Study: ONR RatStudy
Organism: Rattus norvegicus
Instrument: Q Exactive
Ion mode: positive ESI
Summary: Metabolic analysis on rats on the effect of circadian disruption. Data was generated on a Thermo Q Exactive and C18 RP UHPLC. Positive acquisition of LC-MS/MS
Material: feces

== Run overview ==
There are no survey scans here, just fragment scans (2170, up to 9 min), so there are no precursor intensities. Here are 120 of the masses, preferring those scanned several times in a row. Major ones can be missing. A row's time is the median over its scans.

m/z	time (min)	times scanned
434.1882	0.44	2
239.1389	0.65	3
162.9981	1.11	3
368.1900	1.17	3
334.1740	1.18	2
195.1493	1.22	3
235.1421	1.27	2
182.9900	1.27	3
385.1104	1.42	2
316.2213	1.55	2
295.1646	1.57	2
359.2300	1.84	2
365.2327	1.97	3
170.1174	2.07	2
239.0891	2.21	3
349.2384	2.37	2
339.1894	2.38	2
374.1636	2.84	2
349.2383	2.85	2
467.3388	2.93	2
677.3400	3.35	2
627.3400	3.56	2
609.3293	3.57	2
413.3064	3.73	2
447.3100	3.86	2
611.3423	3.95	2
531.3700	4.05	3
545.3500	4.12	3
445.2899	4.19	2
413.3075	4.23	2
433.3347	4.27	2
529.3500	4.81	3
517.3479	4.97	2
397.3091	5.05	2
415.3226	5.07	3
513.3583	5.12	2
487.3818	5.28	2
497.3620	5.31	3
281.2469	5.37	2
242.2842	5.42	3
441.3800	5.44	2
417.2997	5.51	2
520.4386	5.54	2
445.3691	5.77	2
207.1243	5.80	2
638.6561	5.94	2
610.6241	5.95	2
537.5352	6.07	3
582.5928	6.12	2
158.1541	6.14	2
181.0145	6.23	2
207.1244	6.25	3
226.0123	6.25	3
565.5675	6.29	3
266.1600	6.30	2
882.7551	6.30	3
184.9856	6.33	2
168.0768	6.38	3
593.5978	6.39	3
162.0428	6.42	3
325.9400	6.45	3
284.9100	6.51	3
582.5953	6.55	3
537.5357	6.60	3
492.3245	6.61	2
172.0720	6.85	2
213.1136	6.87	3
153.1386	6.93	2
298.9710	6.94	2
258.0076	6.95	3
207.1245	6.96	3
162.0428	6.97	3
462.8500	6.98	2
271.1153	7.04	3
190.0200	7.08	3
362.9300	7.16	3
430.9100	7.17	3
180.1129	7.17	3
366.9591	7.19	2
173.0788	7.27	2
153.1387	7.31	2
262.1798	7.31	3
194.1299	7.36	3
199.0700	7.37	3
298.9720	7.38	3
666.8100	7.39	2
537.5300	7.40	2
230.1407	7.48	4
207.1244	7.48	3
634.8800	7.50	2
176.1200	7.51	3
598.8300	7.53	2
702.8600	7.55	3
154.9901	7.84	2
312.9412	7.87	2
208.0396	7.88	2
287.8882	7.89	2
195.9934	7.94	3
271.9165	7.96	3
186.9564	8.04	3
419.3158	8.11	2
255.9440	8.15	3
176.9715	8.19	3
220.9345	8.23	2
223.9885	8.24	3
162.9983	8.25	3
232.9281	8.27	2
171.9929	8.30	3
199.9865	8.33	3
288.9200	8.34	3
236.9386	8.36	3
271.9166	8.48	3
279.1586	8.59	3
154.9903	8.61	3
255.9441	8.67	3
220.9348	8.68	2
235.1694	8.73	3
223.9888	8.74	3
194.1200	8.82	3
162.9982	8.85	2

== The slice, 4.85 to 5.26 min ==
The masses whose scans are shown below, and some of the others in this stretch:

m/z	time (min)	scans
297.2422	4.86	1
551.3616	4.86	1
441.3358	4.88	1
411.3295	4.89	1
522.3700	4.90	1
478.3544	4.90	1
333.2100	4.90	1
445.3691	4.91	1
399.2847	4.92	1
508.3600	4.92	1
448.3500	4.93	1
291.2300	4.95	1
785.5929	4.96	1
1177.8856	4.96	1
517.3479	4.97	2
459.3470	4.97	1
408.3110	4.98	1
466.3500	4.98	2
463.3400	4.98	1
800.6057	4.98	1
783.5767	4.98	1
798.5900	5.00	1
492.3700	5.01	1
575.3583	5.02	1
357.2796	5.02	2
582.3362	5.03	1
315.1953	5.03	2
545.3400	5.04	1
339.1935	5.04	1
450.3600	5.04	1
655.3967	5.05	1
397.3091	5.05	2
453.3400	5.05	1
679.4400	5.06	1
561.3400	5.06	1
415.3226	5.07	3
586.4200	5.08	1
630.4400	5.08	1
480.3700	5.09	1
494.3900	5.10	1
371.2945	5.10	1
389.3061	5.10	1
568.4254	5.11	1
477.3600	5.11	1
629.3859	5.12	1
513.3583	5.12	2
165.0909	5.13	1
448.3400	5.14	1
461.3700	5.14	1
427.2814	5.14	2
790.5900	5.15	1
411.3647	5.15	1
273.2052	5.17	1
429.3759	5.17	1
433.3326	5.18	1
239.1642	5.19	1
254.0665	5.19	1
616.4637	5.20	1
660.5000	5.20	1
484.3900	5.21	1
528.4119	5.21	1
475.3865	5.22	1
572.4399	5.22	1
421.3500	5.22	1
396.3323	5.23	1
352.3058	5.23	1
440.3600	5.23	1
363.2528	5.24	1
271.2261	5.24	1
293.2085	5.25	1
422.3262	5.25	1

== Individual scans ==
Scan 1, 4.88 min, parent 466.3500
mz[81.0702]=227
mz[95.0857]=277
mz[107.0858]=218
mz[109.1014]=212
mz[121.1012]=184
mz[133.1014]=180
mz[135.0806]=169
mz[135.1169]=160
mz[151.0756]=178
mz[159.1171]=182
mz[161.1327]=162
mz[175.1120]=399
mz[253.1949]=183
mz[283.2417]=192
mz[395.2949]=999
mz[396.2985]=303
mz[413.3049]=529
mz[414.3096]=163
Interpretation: C27H48NO5+; most likely C27H44O5 as [M+NH4]+. No structure assigned. Estimated probability 0.90. Class: Steroids and steroid derivatives.
Peak assignments: 413.3049 = C27H41O3+ (loss of 2 H2O + NH3); 395.2949 = C27H39O2+; 253.1949 = C19H25+; 175.1120 = C12H15O+; 161.1327 = C12H17+; 159.1171 = C12H15+; 151.0756 = C9H11O2+; 135.1169 = C10H15+; 135.0806 = C9H11O+; 133.1014 = C10H13+; 121.1012 = C9H13+; 109.1014 = C8H13+; 107.0858 = C8H11+; 95.0857 = C7H11+; 81.0702 = C6H9+
Candidates for C27H44O5 [M+NH4]+, with the chance of each: CC(=CCCC(C)C1CCC2C3C(O)CC4CC(O)CCC4(C)C3CC(O)C12C)C(=O)O: 0.31; C=CCC1C(O)C2C(CC(O)C3(C)C(C(C)CCC(=O)O)CCC23)C2(C)CCC(O)CC12: 0.07; other: 0.62

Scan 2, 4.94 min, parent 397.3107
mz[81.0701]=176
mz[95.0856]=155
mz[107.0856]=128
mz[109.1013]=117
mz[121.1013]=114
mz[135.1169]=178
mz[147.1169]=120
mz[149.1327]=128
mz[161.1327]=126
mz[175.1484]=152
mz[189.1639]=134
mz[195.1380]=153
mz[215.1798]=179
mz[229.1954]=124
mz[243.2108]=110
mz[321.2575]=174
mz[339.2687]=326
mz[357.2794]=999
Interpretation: C27H41O2+; most likely C27H44O4 as [M+H-2H2O]+. No structure assigned. Estimated probability 0.88. Class: Steroids and steroid derivatives.
Peak assignments: 357.2794 = C24H37O2+ (loss of C3H4); 339.2687 = C24H35O+ (loss of C3H6O); 321.2575 = C24H33+ (loss of C3H8O2); 243.2108 = C18H27+; 229.1954 = C17H25+; 215.1798 = C16H23+; 195.1380 = C12H19O2+; 189.1639 = C14H21+; 175.1484 = C13H19+; 161.1327 = C12H17+; 149.1327 = C11H17+; 147.1169 = C11H15+; 135.1169 = C10H15+; 121.1013 = C9H13+; 109.1013 = C8H13+; 107.0856 = C8H11+; 95.0856 = C7H11+; 81.0701 = C6H9+
Candidates for C27H44O4 [M+H-2H2O]+, with the chance of each: C=CCOC(=O)CCC(C)C1CCC2C3CCC4CC(O)CCC4(C)C3CC(O)C12C: 0.35; C=CCC1C(O)C2C3CCC(C(C)CCC(=O)O)C3(C)CCC2C2(C)CCC(O)CC12: 0.05; Isolithocholic acid, acetate-methyl ester, COC(=O)CCC(C)C1CCC2C3CCC4CC(OC(C)=O)CCC4(C)C3CCC12C: 0.04; CC(=O)OC1CC2CC(C)CCC2(C)C2CCC3(C)C(C(C)CCC(=O)O)CCC3C12: 0.04; other: 0.52

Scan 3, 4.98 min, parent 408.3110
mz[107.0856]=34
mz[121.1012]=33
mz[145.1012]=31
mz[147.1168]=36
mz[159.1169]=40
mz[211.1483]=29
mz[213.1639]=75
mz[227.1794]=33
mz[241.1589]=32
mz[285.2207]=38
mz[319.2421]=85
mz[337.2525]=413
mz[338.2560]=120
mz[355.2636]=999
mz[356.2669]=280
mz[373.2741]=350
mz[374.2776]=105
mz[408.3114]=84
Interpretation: Composition C24H42NO4+; not identified further. Estimated probability 1.00. Class: Steroids and steroid derivatives.
Peak assignments: 408.3114 = precursor; 373.2741 = C24H37O3+ (loss of H2O + NH3); 355.2636 = C24H35O2+ (loss of 2 H2O + NH3); 337.2525 = C24H33O+; 319.2421 = C24H31+; 213.1639 = C16H21+; 159.1169 = C12H15+

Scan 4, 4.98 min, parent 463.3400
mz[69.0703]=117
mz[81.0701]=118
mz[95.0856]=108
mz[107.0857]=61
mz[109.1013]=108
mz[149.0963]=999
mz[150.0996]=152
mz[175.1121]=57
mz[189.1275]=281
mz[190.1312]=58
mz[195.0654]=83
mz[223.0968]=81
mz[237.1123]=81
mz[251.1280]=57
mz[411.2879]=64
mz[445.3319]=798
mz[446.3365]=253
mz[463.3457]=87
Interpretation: Ion formula probably C28H47O5+. Estimated probability 0.77.
Peak assignments: 463.3457 = precursor; 445.3319 = C28H45O4+ (loss of H2O); 411.2879 = C27H39O3+; 251.1280 = C14H19O4+; 237.1123 = C13H17O4+; 223.0968 = C12H15O4+; 195.0654 = C10H11O4+; 189.1275 = C13H17O+; 175.1121 = C12H15O+; 149.0963 = C10H13O+; 109.1013 = C8H13+; 107.0857 = C8H11+; 95.0856 = C7H11+; 81.0701 = C6H9+; 69.0703 = C5H9+

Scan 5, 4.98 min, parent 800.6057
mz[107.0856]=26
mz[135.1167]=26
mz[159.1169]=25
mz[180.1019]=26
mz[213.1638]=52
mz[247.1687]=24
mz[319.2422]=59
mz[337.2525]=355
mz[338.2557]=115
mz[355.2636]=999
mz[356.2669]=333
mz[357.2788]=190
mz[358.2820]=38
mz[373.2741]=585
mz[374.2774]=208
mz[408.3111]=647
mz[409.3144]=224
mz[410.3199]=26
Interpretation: Ion formula probably C48H82NO8+. Another ion of the same compound would help confirm this. Estimated probability 0.78.
Peak assignments: 408.3111 = C24H42NO4+; 373.2741 = C24H37O3+; 357.2788 = C24H37O2+; 355.2636 = C24H35O2+; 337.2525 = C24H33O+; 319.2422 = C24H31+; 213.1638 = C16H21+

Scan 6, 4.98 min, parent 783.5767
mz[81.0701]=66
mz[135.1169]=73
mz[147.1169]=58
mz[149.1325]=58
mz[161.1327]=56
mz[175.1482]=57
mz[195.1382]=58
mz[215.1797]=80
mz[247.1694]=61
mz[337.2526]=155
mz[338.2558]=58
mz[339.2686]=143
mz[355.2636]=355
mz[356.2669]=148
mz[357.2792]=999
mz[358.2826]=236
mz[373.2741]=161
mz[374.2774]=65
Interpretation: Tentatively CC(CCC(=O)O)C1CCC2C3C(O)CC4CC(OC(=O)CCC(C)C5CCC6C7C(O)CC8CC(O)CCC8(C)C7CC(O)C56C)CCC4(C)C3CCC12C or a related isomer (C48H78O8, [M+H]+). Estimated probability 0.51.
Peak assignments: 373.2741 = C24H37O3+; 357.2792 = C24H37O2+; 355.2636 = C24H35O2+; 339.2686 = C24H35O+; 337.2526 = C24H33O+; 247.1694 = C16H23O2+; 215.1797 = C16H23+; 195.1382 = C12H19O2+; 175.1482 = C13H19+; 161.1327 = C12H17+; 149.1325 = C11H17+; 147.1169 = C11H15+; 135.1169 = C10H15+; 81.0701 = C6H9+
Candidates for C48H78O8 [M+H]+, with the chance of each: CC(CCC(=O)O)C1CCC2C3C(O)CC4CC(OC(=O)CCC(C)C5CCC6C7C(O)CC8CC(O)CCC8(C)C7CC(O)C56C)CCC4(C)C3CCC12C: 0.38; CC(CCC(=O)OC1CCC2(C)C(C1)CC(O)C1C2CC(O)C2(C)C(C(C)CCC(=O)O)CCC12)C1CCC2C3CCC4CC(O)CCC4(C)C3CC(O)C12C: 0.10; CC(CCC(=O)OC1CCC2(C)C(C1)CC(O)C1C2CC(O)C2(C)C(C(C)CCC(=O)O)CCC12)C1CCC2C3C(O)CC4CC(O)CCC4(C)C3CCC12C: 0.07; other: 0.45

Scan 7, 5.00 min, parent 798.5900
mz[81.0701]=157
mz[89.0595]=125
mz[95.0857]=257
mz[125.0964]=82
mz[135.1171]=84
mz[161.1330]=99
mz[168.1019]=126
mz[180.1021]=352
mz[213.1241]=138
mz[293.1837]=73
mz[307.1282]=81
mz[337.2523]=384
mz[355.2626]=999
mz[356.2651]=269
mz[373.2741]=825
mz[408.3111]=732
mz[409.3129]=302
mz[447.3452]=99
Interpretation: Tentatively 7alpha-hydroxy-3-oxo-5beta-cholan-24-oate, CC(CCC(=O)O)C1CCC2C3C(O)CC4CC(=O)CCC4(C)C3CCC12C or a related isomer (C24H38O4, [2M+NH4]+). Estimated probability 0.63. Class: Steroids and steroid derivatives. Another ion of the same compound would help confirm this.
Peak assignments: 447.3452 = C28H47O4+; 408.3111 = C24H42NO4+; 373.2741 = C24H37O3+; 355.2626 = C24H35O2+; 337.2523 = C24H33O+; 180.1021 = C10H14NO2+; 168.1019 = C9H14NO2+; 161.1330 = C12H17+; 135.1171 = C10H15+; 125.0964 = C8H13O+; 95.0857 = C7H11+; 81.0701 = C6H9+

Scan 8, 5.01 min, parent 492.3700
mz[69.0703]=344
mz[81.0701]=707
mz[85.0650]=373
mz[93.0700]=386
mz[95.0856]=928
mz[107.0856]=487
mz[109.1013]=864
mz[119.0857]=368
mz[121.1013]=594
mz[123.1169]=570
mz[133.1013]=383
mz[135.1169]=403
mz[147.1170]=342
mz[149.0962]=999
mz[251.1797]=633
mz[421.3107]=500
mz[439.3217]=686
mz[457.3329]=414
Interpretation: C29H50NO5+; most likely C29H46O5 as [M+NH4]+. No structure assigned. Estimated probability 0.73.
Peak assignments: 457.3329 = C29H45O4+ (loss of H2O + NH3); 439.3217 = C29H43O3+ (loss of 2 H2O + NH3); 421.3107 = C29H41O2+; 251.1797 = C19H23+; 149.0962 = C10H13O+; 147.1170 = C11H15+; 135.1169 = C10H15+; 133.1013 = C10H13+; 123.1169 = C9H15+; 121.1013 = C9H13+; 119.0857 = C9H11+; 109.1013 = C8H13+; 107.0856 = C8H11+; 95.0856 = C7H11+; 93.0700 = C7H9+; 85.0650 = C5H9O+; 81.0701 = C6H9+; 69.0703 = C5H9+

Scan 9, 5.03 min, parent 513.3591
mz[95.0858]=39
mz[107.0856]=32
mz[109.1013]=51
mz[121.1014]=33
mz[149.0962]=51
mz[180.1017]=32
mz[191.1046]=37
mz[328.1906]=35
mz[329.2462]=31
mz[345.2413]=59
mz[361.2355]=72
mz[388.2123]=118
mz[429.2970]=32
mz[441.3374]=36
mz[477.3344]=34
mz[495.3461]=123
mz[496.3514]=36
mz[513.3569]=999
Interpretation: Ion formula probably C32H49O5+. This scan alone may not settle the call. Estimated probability 0.79.
Peak assignments: 513.3569 = precursor; 495.3461 = C32H47O4+ (loss of H2O); 477.3344 = C32H45O3+ (loss of 2 H2O); 441.3374 = C29H45O3+ (loss of C3H4O2); 361.2355 = C22H33O4+; 345.2413 = C22H33O3+; 329.2462 = C22H33O2+; 149.0962 = C10H13O+; 121.1014 = C9H13+; 109.1013 = C8H13+; 107.0856 = C8H11+; 95.0858 = C7H11+
Candidates for C32H48O5 [M+H]+, with the chance of each: AKBA, CC(=O)OC1CCC2(C)C(CCC3(C)C2C(=O)C=C2C4C(C)C(C)CCC4(C)CCC23C)C1(C)C(=O)O: 0.25; other: 0.75

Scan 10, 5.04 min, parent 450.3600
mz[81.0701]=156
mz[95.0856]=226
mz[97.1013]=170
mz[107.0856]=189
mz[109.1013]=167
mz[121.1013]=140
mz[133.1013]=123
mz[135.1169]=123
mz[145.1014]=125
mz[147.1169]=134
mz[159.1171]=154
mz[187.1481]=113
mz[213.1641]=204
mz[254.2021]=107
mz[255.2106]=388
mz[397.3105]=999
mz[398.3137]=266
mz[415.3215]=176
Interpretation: Elutes with scan 2, and together they fit one molecule, C27H44O4, as [M+H-2H2O]+ there and [M+NH4]+ here. That would make the ion C27H48NO4+.
Peak assignments: 415.3215 = C27H43O3+ (loss of H2O + NH3); 397.3105 = C27H41O2+ (loss of 2 H2O + NH3); 213.1641 = C16H21+; 187.1481 = C14H19+; 159.1171 = C12H15+; 147.1169 = C11H15+; 145.1014 = C11H13+; 135.1169 = C10H15+; 133.1013 = C10H13+; 121.1013 = C9H13+; 109.1013 = C8H13+; 107.0856 = C8H11+; 97.1013 = C7H13+; 95.0856 = C7H11+; 81.0701 = C6H9+
Candidates for C27H44O4 [M+NH4]+, with the chance of each: 3beta,7alpha-Dihydroxy-5-cholestenoate, CC(CCCC(C)C1CCC2C3C(O)C=C4CC(O)CCC4(C)C3CCC12C)C(=O)O: 0.11; other: 0.89

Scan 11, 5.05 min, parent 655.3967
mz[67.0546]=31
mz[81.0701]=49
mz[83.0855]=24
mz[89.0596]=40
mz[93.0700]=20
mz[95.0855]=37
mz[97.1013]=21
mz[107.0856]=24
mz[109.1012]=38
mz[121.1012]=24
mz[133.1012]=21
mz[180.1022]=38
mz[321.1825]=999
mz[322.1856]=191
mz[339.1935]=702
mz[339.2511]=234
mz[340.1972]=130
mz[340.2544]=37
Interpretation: Ion formula probably C40H56NaO6+. Estimated probability 0.75.
Peak assignments: 339.1935 = C20H28NaO3+; 321.1825 = C20H26NaO2+; 81.0701 = C6H9+

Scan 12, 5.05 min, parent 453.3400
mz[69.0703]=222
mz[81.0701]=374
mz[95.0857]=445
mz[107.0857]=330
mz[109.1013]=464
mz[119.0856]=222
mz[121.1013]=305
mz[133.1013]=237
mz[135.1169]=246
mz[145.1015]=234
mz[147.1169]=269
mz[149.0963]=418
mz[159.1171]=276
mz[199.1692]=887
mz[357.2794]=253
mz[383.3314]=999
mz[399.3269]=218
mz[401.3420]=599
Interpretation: Low-mass fragments fit 159.1171 C12H15+, 147.1169 C11H15+, 145.1015 C11H13+, 135.1169 C10H15+, 133.1013 C10H13+, 121.1013 C9H13+, 119.0856 C9H11+, 109.1013 C8H13+, 107.0857 C8H11+, 95.0857 C7H11+, 81.0701 C6H9+, 69.0703 C5H9+. Ranked ion formulas (unconfirmed): C27H49O3S+, score 0.37. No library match.

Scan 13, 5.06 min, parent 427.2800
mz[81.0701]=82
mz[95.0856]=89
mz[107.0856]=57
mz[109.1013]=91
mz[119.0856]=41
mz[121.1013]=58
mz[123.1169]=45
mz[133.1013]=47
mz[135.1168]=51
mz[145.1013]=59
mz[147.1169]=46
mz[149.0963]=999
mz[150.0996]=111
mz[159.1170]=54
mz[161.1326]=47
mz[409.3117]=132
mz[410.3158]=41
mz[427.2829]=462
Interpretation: C25H40NaO4+; most likely C25H40O4 as [M+Na]+. No structure assigned. Estimated probability 0.75.
Peak assignments: 427.2829 = precursor; 161.1326 = C12H17+; 159.1170 = C12H15+; 149.0963 = C10H13O+; 147.1169 = C11H15+; 145.1013 = C11H13+; 135.1168 = C10H15+; 133.1013 = C10H13+; 123.1169 = C9H15+; 121.1013 = C9H13+; 119.0856 = C9H11+; 109.1013 = C8H13+; 107.0856 = C8H11+; 95.0856 = C7H11+; 81.0701 = C6H9+

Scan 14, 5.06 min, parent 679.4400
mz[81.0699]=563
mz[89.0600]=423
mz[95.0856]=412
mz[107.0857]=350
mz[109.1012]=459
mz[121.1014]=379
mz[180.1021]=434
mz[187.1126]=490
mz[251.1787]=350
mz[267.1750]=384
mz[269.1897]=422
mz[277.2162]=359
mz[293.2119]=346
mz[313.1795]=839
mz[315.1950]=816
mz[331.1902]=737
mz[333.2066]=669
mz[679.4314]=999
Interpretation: Low-mass fragments fit 121.1014 C9H13+, 109.1012 C8H13+, 107.0857 C8H11+, 95.0856 C7H11+, 89.0600 C4H9O2+, 81.0699 C6H9+. Often a marker: 89.0600 (polyethylene glycol unit); isomers are possible. Ranked ion formulas (unconfirmed): C38H63O10+, score 0.21; C36H64NaO10+, score 0.08. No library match.

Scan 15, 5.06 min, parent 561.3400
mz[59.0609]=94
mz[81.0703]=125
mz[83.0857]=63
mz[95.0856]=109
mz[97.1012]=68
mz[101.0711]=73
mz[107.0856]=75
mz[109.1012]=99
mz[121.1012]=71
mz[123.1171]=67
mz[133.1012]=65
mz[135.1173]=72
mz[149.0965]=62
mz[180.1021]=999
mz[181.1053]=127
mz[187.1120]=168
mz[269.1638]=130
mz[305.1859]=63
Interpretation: Low-mass fragments fit 149.0965 C10H13O+, 135.1173 C10H15+, 133.1012 C10H13+, 123.1171 C9H15+, 121.1012 C9H13+, 109.1012 C8H13+, 107.0856 C8H11+, 101.0711 C4H9N2O+, 97.1012 C7H13+, 95.0856 C7H11+, 83.0857 C6H11+, 81.0703 C6H9+, 59.0609 C2H7N2+. Ranked ion formulas (unconfirmed): C27H49N2O10+, score 0.08. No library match.

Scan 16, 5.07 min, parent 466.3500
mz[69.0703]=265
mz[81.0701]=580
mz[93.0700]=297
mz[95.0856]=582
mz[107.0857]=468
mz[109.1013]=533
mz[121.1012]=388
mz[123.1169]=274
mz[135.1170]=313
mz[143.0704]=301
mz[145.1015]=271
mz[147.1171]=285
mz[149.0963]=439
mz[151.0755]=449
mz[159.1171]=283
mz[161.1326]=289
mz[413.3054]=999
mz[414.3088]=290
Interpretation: C27H48NO5+; most likely C27H44O5 as [M+NH4]+. No structure assigned. Estimated probability 0.87.
Peak assignments: 413.3054 = C27H41O3+ (loss of 2 H2O + NH3); 161.1326 = C12H17+; 159.1171 = C12H15+; 151.0755 = C9H11O2+; 149.0963 = C10H13O+; 147.1171 = C11H15+; 145.1015 = C11H13+; 143.0704 = C7H11O3+; 135.1170 = C10H15+; 123.1169 = C9H15+; 121.1012 = C9H13+; 109.1013 = C8H13+; 107.0857 = C8H11+; 95.0856 = C7H11+; 93.0700 = C7H9+; 81.0701 = C6H9+; 69.0703 = C5H9+

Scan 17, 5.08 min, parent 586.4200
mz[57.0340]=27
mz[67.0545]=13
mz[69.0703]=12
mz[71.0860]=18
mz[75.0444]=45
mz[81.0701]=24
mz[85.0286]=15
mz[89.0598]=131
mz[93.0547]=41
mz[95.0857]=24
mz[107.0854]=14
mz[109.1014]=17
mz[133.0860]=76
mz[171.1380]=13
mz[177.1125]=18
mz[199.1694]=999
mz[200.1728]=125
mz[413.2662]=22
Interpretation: [M+NH4]+ of C28H56O11, probably CCCCCCCCCC(=O)OCCOCCOCCOCCOCCOCCOCCOCCOCCO. Estimated probability 0.71. Class: Fatty Acyls.
Peak assignments: 199.1694 = C12H23O2+; 133.0860 = C6H13O3+; 93.0547 = C3H9O3+; 89.0598 = C4H9O2+; 75.0444 = C3H7O2+
Candidates for C28H56O11 [M+NH4]+, with the chance of each: CCCCCCCCCC(=O)OCCOCCOCCOCCOCCOCCOCCOCCOCCO: 0.71; other: 0.29

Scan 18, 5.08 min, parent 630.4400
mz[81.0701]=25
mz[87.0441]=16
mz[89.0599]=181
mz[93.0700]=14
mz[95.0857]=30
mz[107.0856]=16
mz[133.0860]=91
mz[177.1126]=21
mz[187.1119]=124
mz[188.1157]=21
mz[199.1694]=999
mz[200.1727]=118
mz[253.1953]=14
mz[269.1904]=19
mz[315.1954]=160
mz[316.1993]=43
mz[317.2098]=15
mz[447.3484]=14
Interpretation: Tentatively CCCCCCCCCC(=O)OCCOCCOCCOCCOCCOCCOCCOCCOCCOCCO (C30H60O12, [M+NH4]+). Estimated probability 0.67. Class: Fatty Acyls. This scan alone may not settle the call.
Peak assignments: 315.1954 = C20H27O3+; 199.1694 = C12H23O2+; 187.1119 = C13H15O+; 133.0860 = C6H13O3+; 89.0599 = C4H9O2+
Candidates for C30H60O12 [M+NH4]+, with the chance of each: CCCCCCCCCC(=O)OCCOCCOCCOCCOCCOCCOCCOCCOCCOCCO: 0.67; other: 0.33

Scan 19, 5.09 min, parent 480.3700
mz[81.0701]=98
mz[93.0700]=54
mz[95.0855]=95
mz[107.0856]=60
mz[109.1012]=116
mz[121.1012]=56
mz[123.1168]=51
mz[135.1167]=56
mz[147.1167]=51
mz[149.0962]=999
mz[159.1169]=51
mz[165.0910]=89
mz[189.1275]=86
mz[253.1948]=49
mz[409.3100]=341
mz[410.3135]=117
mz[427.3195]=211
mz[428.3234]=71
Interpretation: C28H50NO5+; most likely C28H46O5 as [M+NH4]+. No structure assigned. This scan alone may not settle the call. Estimated probability 0.76.
Peak assignments: 427.3195 = C28H43O3+ (loss of 2 H2O + NH3); 409.3100 = C28H41O2+; 253.1948 = C19H25+; 189.1275 = C13H17O+; 165.0910 = C10H13O2+; 159.1169 = C12H15+; 149.0962 = C10H13O+; 147.1167 = C11H15+; 135.1167 = C10H15+; 123.1168 = C9H15+; 121.1012 = C9H13+; 109.1012 = C8H13+; 107.0856 = C8H11+; 95.0855 = C7H11+; 93.0700 = C7H9+; 81.0701 = C6H9+

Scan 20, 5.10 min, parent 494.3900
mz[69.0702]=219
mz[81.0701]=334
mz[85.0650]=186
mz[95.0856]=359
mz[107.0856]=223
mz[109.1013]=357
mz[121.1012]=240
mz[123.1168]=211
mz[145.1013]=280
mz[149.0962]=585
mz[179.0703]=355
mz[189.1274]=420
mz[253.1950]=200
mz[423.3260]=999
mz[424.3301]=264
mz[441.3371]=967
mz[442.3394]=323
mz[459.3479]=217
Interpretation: Low-mass fragments fit 145.1013 C11H13+, 123.1168 C9H15+, 121.1012 C9H13+, 109.1013 C8H13+, 107.0856 C8H11+, 95.0856 C7H11+, 81.0701 C6H9+, 69.0702 C5H9+. Formula: undetermined. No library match.

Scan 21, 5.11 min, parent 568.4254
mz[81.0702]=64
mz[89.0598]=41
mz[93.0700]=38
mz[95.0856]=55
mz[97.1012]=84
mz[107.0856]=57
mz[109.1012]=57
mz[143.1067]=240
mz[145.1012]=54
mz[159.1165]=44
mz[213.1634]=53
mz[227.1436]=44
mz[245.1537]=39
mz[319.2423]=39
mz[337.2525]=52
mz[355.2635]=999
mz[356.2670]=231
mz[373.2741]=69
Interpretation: C32H58NO7+; most likely C32H54O7 as [M+NH4]+. No structure assigned. Some main peaks are unassigned, so the spectrum may be mixed.

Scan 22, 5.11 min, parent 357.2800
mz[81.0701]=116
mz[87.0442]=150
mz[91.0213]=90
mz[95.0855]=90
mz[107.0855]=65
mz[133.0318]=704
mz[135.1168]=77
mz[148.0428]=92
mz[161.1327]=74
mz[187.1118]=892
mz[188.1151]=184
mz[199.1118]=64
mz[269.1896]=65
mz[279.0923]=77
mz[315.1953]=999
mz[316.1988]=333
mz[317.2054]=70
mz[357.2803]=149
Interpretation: Ion formula probably C24H37O2+. This scan alone may not settle the call. Some main peaks are unassigned, so the spectrum may be mixed.

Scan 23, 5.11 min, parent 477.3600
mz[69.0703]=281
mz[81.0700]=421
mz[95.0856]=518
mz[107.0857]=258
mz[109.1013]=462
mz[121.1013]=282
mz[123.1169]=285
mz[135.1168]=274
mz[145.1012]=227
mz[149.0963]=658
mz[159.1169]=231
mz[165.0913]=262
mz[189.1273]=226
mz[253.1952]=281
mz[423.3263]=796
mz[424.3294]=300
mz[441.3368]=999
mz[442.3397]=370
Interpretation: Ion formula probably C29H49O5+. Another ion of the same compound would help confirm this. Estimated probability 0.56.
Peak assignments: 441.3368 = C29H45O3+ (loss of 2 H2O); 423.3263 = C29H43O2+ (loss of 3 H2O); 253.1952 = C19H25+; 189.1273 = C13H17O+; 165.0913 = C10H13O2+; 159.1169 = C12H15+; 149.0963 = C10H13O+; 145.1012 = C11H13+; 135.1168 = C10H15+; 123.1169 = C9H15+; 121.1013 = C9H13+; 109.1013 = C8H13+; 107.0857 = C8H11+; 95.0856 = C7H11+; 81.0700 = C6H9+; 69.0703 = C5H9+

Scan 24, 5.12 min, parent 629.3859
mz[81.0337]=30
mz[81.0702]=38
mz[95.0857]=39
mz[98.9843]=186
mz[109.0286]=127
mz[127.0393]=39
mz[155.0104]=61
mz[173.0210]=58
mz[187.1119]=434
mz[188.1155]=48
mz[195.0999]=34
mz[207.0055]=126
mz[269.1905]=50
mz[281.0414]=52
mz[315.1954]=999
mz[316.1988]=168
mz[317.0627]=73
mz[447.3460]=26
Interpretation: Ion formula probably C40H53O6+. This scan alone may not settle the call. Estimated probability 0.79.
Peak assignments: 315.1954 = C20H27O3+; 269.1905 = C19H25O+; 187.1119 = C13H15O+; 109.0286 = C6H5O2+

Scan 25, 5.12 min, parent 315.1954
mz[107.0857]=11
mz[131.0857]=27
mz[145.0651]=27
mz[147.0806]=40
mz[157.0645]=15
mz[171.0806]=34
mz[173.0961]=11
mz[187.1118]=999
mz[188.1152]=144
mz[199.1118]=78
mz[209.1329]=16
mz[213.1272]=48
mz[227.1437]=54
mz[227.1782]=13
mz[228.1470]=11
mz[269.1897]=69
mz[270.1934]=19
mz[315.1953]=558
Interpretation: 1,4a-dimethyl-9-oxo-7-propan-2-yl-3,4,10,10a-tetrahydro-2H-phenanthrene-1-carboxylic acid, C20H26O3, [M+H]+, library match (level 2). SMILES CC(C)c1ccc2c(c1)C(=O)CC1C(C)(C(=O)O)CCCC21C Stereochemistry is not determined.
Peak assignments: 315.1953 = precursor; 269.1897 = C19H25O+ (loss of CH2O2); 227.1782 = C17H23+ (loss of C3H4O3); 227.1437 = C16H19O+ (loss of C4H8O2); 213.1272 = C15H17O+; 209.1329 = C16H17+; 199.1118 = C14H15O+; 187.1118 = C13H15O+; 173.0961 = C12H13O+; 171.0806 = C12H11O+; 157.0645 = C11H9O+; 147.0806 = C10H11O+; 145.0651 = C10H9O+; 131.0857 = C10H11+; 107.0857 = C8H11+

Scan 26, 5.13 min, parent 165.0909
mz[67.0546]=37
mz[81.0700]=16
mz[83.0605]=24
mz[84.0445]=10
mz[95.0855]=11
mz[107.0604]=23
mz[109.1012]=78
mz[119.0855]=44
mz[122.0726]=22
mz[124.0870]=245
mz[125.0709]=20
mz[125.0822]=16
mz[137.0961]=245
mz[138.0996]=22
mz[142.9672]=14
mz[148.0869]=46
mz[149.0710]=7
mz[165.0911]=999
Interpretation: C10H13O2+; most likely C10H12O2 as [M+H]+. No structure assigned. Estimated probability 0.70.
Peak assignments: 165.0911 = precursor; 137.0961 = C9H13O+ (loss of CO); 119.0855 = C9H11+ (loss of CH2O2); 109.1012 = C8H13+ (loss of C2O2); 95.0855 = C7H11+ (loss of C3H2O2); 81.0700 = C6H9+ (loss of C4H4O2); 67.0546 = C5H7+ (loss of C5H6O2)
Candidates for C10H12O2 [M+H]+, with the chance of each: Duroquinone, CC1=C(C)C(=O)C(C)=C(C)C1=O: 0.36; CC1=C2CCC(C)C=C2OC1=O: 0.04; other: 0.60

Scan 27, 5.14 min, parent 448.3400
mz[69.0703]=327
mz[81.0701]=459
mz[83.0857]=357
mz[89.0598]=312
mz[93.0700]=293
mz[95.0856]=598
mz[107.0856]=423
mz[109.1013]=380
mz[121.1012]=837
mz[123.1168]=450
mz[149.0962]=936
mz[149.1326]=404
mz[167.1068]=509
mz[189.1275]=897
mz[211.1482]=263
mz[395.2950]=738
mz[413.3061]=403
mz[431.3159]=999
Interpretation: C27H46NO4+; most likely C27H42O4 as [M+NH4]+. No structure assigned. This scan alone may not settle the call. Estimated probability 0.74.
Peak assignments: 431.3159 = C27H43O4+ (loss of NH3); 413.3061 = C27H41O3+ (loss of H2O + NH3); 395.2950 = C27H39O2+ (loss of 2 H2O + NH3); 211.1482 = C16H19+; 189.1275 = C13H17O+; 167.1068 = C10H15O2+; 149.1326 = C11H17+; 149.0962 = C10H13O+; 123.1168 = C9H15+; 121.1012 = C9H13+; 109.1013 = C8H13+; 107.0856 = C8H11+; 95.0856 = C7H11+; 93.0700 = C7H9+; 83.0857 = C6H11+; 81.0701 = C6H9+; 69.0703 = C5H9+
Candidates for C27H42O4 [M+NH4]+, with the chance of each: 3beta-hydroxycholest-5-en-7-one-26-oate, CC(CCCC(C)C1CCC2C3C(=O)C=C4CC(O)CCC4(C)C3CCC12C)C(=O)O: 0.13; other: 0.87

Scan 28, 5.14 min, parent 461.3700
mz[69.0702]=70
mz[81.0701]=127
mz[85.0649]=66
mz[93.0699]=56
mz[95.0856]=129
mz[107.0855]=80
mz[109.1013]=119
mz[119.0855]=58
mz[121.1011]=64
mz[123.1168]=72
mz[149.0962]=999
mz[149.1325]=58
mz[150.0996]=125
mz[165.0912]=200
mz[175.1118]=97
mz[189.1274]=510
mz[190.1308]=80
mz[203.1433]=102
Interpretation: Low-mass fragments fit 149.1325 C11H17+, 123.1168 C9H15+, 121.1011 C9H13+, 119.0855 C9H11+, 109.1013 C8H13+, 107.0855 C8H11+, 95.0856 C7H11+, 93.0699 C7H9+, 81.0701 C6H9+, 69.0702 C5H9+. Ranked ion formulas (unconfirmed): C23H49N4O5+, score 0.22. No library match.

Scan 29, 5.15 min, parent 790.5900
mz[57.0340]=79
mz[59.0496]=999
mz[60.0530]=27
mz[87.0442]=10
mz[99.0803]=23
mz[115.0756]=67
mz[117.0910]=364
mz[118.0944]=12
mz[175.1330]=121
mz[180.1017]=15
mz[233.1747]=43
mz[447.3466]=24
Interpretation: [M+NH4]+ of C39H80O14, probably CC(O)COC(C)COC(C)COC(C)COC(C)COC(C)COC(C)COC(C)COC(C)COC(C)COC(C)COC(C)COC(C)CO. Estimated probability 0.77. Class: Organooxygen compounds.
Peak assignments: 233.1747 = C12H25O4+; 175.1330 = C9H19O3+; 117.0910 = C6H13O2+; 115.0756 = C6H11O2+; 59.0496 = C3H7O+; 57.0340 = C3H5O+
Candidates for C39H80O14 [M+NH4]+, with the chance of each: CC(O)COC(C)COC(C)COC(C)COC(C)COC(C)COC(C)COC(C)COC(C)COC(C)COC(C)COC(C)COC(C)CO: 0.77; other: 0.23

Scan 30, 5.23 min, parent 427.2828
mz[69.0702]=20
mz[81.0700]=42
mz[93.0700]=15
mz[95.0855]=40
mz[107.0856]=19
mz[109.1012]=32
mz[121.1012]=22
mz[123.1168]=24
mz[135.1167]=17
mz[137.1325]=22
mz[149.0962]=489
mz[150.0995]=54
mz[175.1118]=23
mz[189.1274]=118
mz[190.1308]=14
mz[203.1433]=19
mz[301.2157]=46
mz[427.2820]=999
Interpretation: Low-mass fragments fit 123.1168 C9H15+, 109.1012 C8H13+, 95.0855 C7H11+, 81.0700 C6H9+. Ranked ion formulas (unconfirmed): C27H39O4+, score 0.28. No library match. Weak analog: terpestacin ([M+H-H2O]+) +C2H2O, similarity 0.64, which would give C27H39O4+.

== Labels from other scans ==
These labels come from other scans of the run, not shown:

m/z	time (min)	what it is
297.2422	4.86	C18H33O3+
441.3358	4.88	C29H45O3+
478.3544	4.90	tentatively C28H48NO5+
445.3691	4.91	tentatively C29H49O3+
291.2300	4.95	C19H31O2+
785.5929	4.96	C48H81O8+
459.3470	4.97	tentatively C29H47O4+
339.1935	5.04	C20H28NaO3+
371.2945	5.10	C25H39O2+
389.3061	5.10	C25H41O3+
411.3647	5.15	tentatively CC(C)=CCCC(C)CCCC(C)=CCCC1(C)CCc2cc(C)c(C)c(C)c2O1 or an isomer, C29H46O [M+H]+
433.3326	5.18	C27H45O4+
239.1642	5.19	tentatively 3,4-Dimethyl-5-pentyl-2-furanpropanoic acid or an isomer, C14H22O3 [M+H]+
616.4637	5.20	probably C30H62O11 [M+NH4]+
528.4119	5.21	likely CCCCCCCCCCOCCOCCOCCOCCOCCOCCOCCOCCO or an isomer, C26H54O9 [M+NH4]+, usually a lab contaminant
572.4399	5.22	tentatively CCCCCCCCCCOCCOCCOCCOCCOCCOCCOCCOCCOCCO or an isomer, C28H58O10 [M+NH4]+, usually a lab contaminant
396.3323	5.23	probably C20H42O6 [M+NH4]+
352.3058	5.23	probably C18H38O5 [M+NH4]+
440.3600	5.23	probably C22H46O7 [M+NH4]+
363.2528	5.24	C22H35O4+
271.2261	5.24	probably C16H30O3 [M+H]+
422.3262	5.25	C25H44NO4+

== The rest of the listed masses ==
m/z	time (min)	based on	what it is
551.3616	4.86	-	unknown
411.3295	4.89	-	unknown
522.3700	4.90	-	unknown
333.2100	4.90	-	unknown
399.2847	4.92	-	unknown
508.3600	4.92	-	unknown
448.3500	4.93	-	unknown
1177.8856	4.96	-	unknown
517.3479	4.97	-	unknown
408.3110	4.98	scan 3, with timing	probably [M+NH4]+ of the molecule that gives 798.5900 (tentatively 7alpha-hydroxy-3-oxo-5beta-cholan-24-oate or an isomer)
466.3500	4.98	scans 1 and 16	probably C27H44O5 [M+NH4]+
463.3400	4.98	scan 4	tentatively C28H47O5+
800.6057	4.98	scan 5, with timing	probably [M+NH4]+ of the molecule that gives 783.5767 (C48H78O8)
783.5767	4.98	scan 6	tentatively CC(CCC(=O)O)C1CCC2C3C(O)CC4CC(OC(=O)CCC(C)C5CCC6C7C(O)CC8CC(O)CCC8(C)C7CC(O)C56C)CCC4(C)C3CCC12C or an isomer, C48H78O8 [M+H]+
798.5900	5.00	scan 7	tentatively 7alpha-hydroxy-3-oxo-5beta-cholan-24-oate or an isomer, C24H38O4 [2M+NH4]+
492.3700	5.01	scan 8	probably C29H46O5 [M+NH4]+
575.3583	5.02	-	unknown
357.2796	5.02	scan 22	tentatively C24H37O2+ (the spectrum may be mixed)
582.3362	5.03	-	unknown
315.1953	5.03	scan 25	putatively 1,4a-dimethyl-9-oxo-7-propan-2-yl-3,4,10,10a-tetrahydro-2H-phenanthrene-1-carboxylic acid, C20H26O3 [M+H]+
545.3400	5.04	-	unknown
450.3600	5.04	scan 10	probably C27H44O4 [M+NH4]+
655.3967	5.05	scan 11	tentatively C40H56NaO6+
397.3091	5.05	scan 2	probably C27H44O4 [M+H-2H2O]+
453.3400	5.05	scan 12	unknown
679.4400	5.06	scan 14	unknown
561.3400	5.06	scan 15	unknown
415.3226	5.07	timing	probably [M+H-H2O]+ of the molecule that gives 450.3600 (C27H44O4)
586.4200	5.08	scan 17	likely CCCCCCCCCC(=O)OCCOCCOCCOCCOCCOCCOCCOCCOCCO, C28H56O11 [M+NH4]+, usually a lab contaminant
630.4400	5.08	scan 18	tentatively CCCCCCCCCC(=O)OCCOCCOCCOCCOCCOCCOCCOCCOCCOCCO, C30H60O12 [M+NH4]+, usually a lab contaminant
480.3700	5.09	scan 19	probably C28H46O5 [M+NH4]+
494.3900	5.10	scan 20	unknown
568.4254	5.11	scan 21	probably C32H54O7 [M+NH4]+ (the spectrum may be mixed)
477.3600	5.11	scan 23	tentatively C29H49O5+
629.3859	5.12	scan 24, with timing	probably [2M+H]+ of the molecule that gives 315.1953 (C20H26O3)
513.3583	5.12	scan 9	tentatively C32H49O5+
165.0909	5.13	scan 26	probably C10H12O2 [M+H]+
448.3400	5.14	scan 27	probably C27H42O4 [M+NH4]+
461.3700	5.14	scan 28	unknown
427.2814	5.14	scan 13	probably C25H40O4 [M+Na]+
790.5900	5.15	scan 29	likely CC(O)COC(C)COC(C)COC(C)COC(C)COC(C)COC(C)COC(C)COC(C)COC(C)COC(C)COC(C)COC(C)CO, C39H80O14 [M+NH4]+, usually a lab contaminant
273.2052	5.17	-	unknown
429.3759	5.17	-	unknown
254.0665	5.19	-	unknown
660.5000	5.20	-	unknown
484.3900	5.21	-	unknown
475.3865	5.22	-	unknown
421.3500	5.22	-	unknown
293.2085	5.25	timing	probably [M+Na]+ of the molecule that gives 271.2261 (C16H30O3)

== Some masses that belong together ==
- At 4.98 min, 2 masses probably come from one molecule, tentatively CC(CCC(=O)O)C1CCC2C3C(O)CC4CC(OC(=O)CCC(C)C5CCC6C7C(O)CC8CC(O)CCC8(C)C7CC(O)C56C)CCC4(C)C3CCC12C or an isomer (C48H78O8): 783.5767 [M+H]+ and 800.6057 [M+NH4]+.
- At 5.00 min, 2 masses probably come from one molecule, tentatively 7alpha-hydroxy-3-oxo-5beta-cholan-24-oate or an isomer (C24H38O4): 798.5900 [2M+NH4]+ and 408.3110 [M+NH4]+.
- At 5.03 min, 2 masses probably come from one molecule, putatively 1,4a-dimethyl-9-oxo-7-propan-2-yl-3,4,10,10a-tetrahydro-2H-phenanthrene-1-carboxylic acid (C20H26O3): 315.1953 [M+H]+ and 629.3859 [2M+H]+.
- At 5.04 min, 2 masses probably come from one molecule, C27H44O4: 450.3600 [M+NH4]+ and 415.3226 [M+H-H2O]+.
- At 5.24 min, 2 masses probably come from one molecule, C16H30O3: 271.2261 [M+H]+ and 293.2085 [M+Na]+.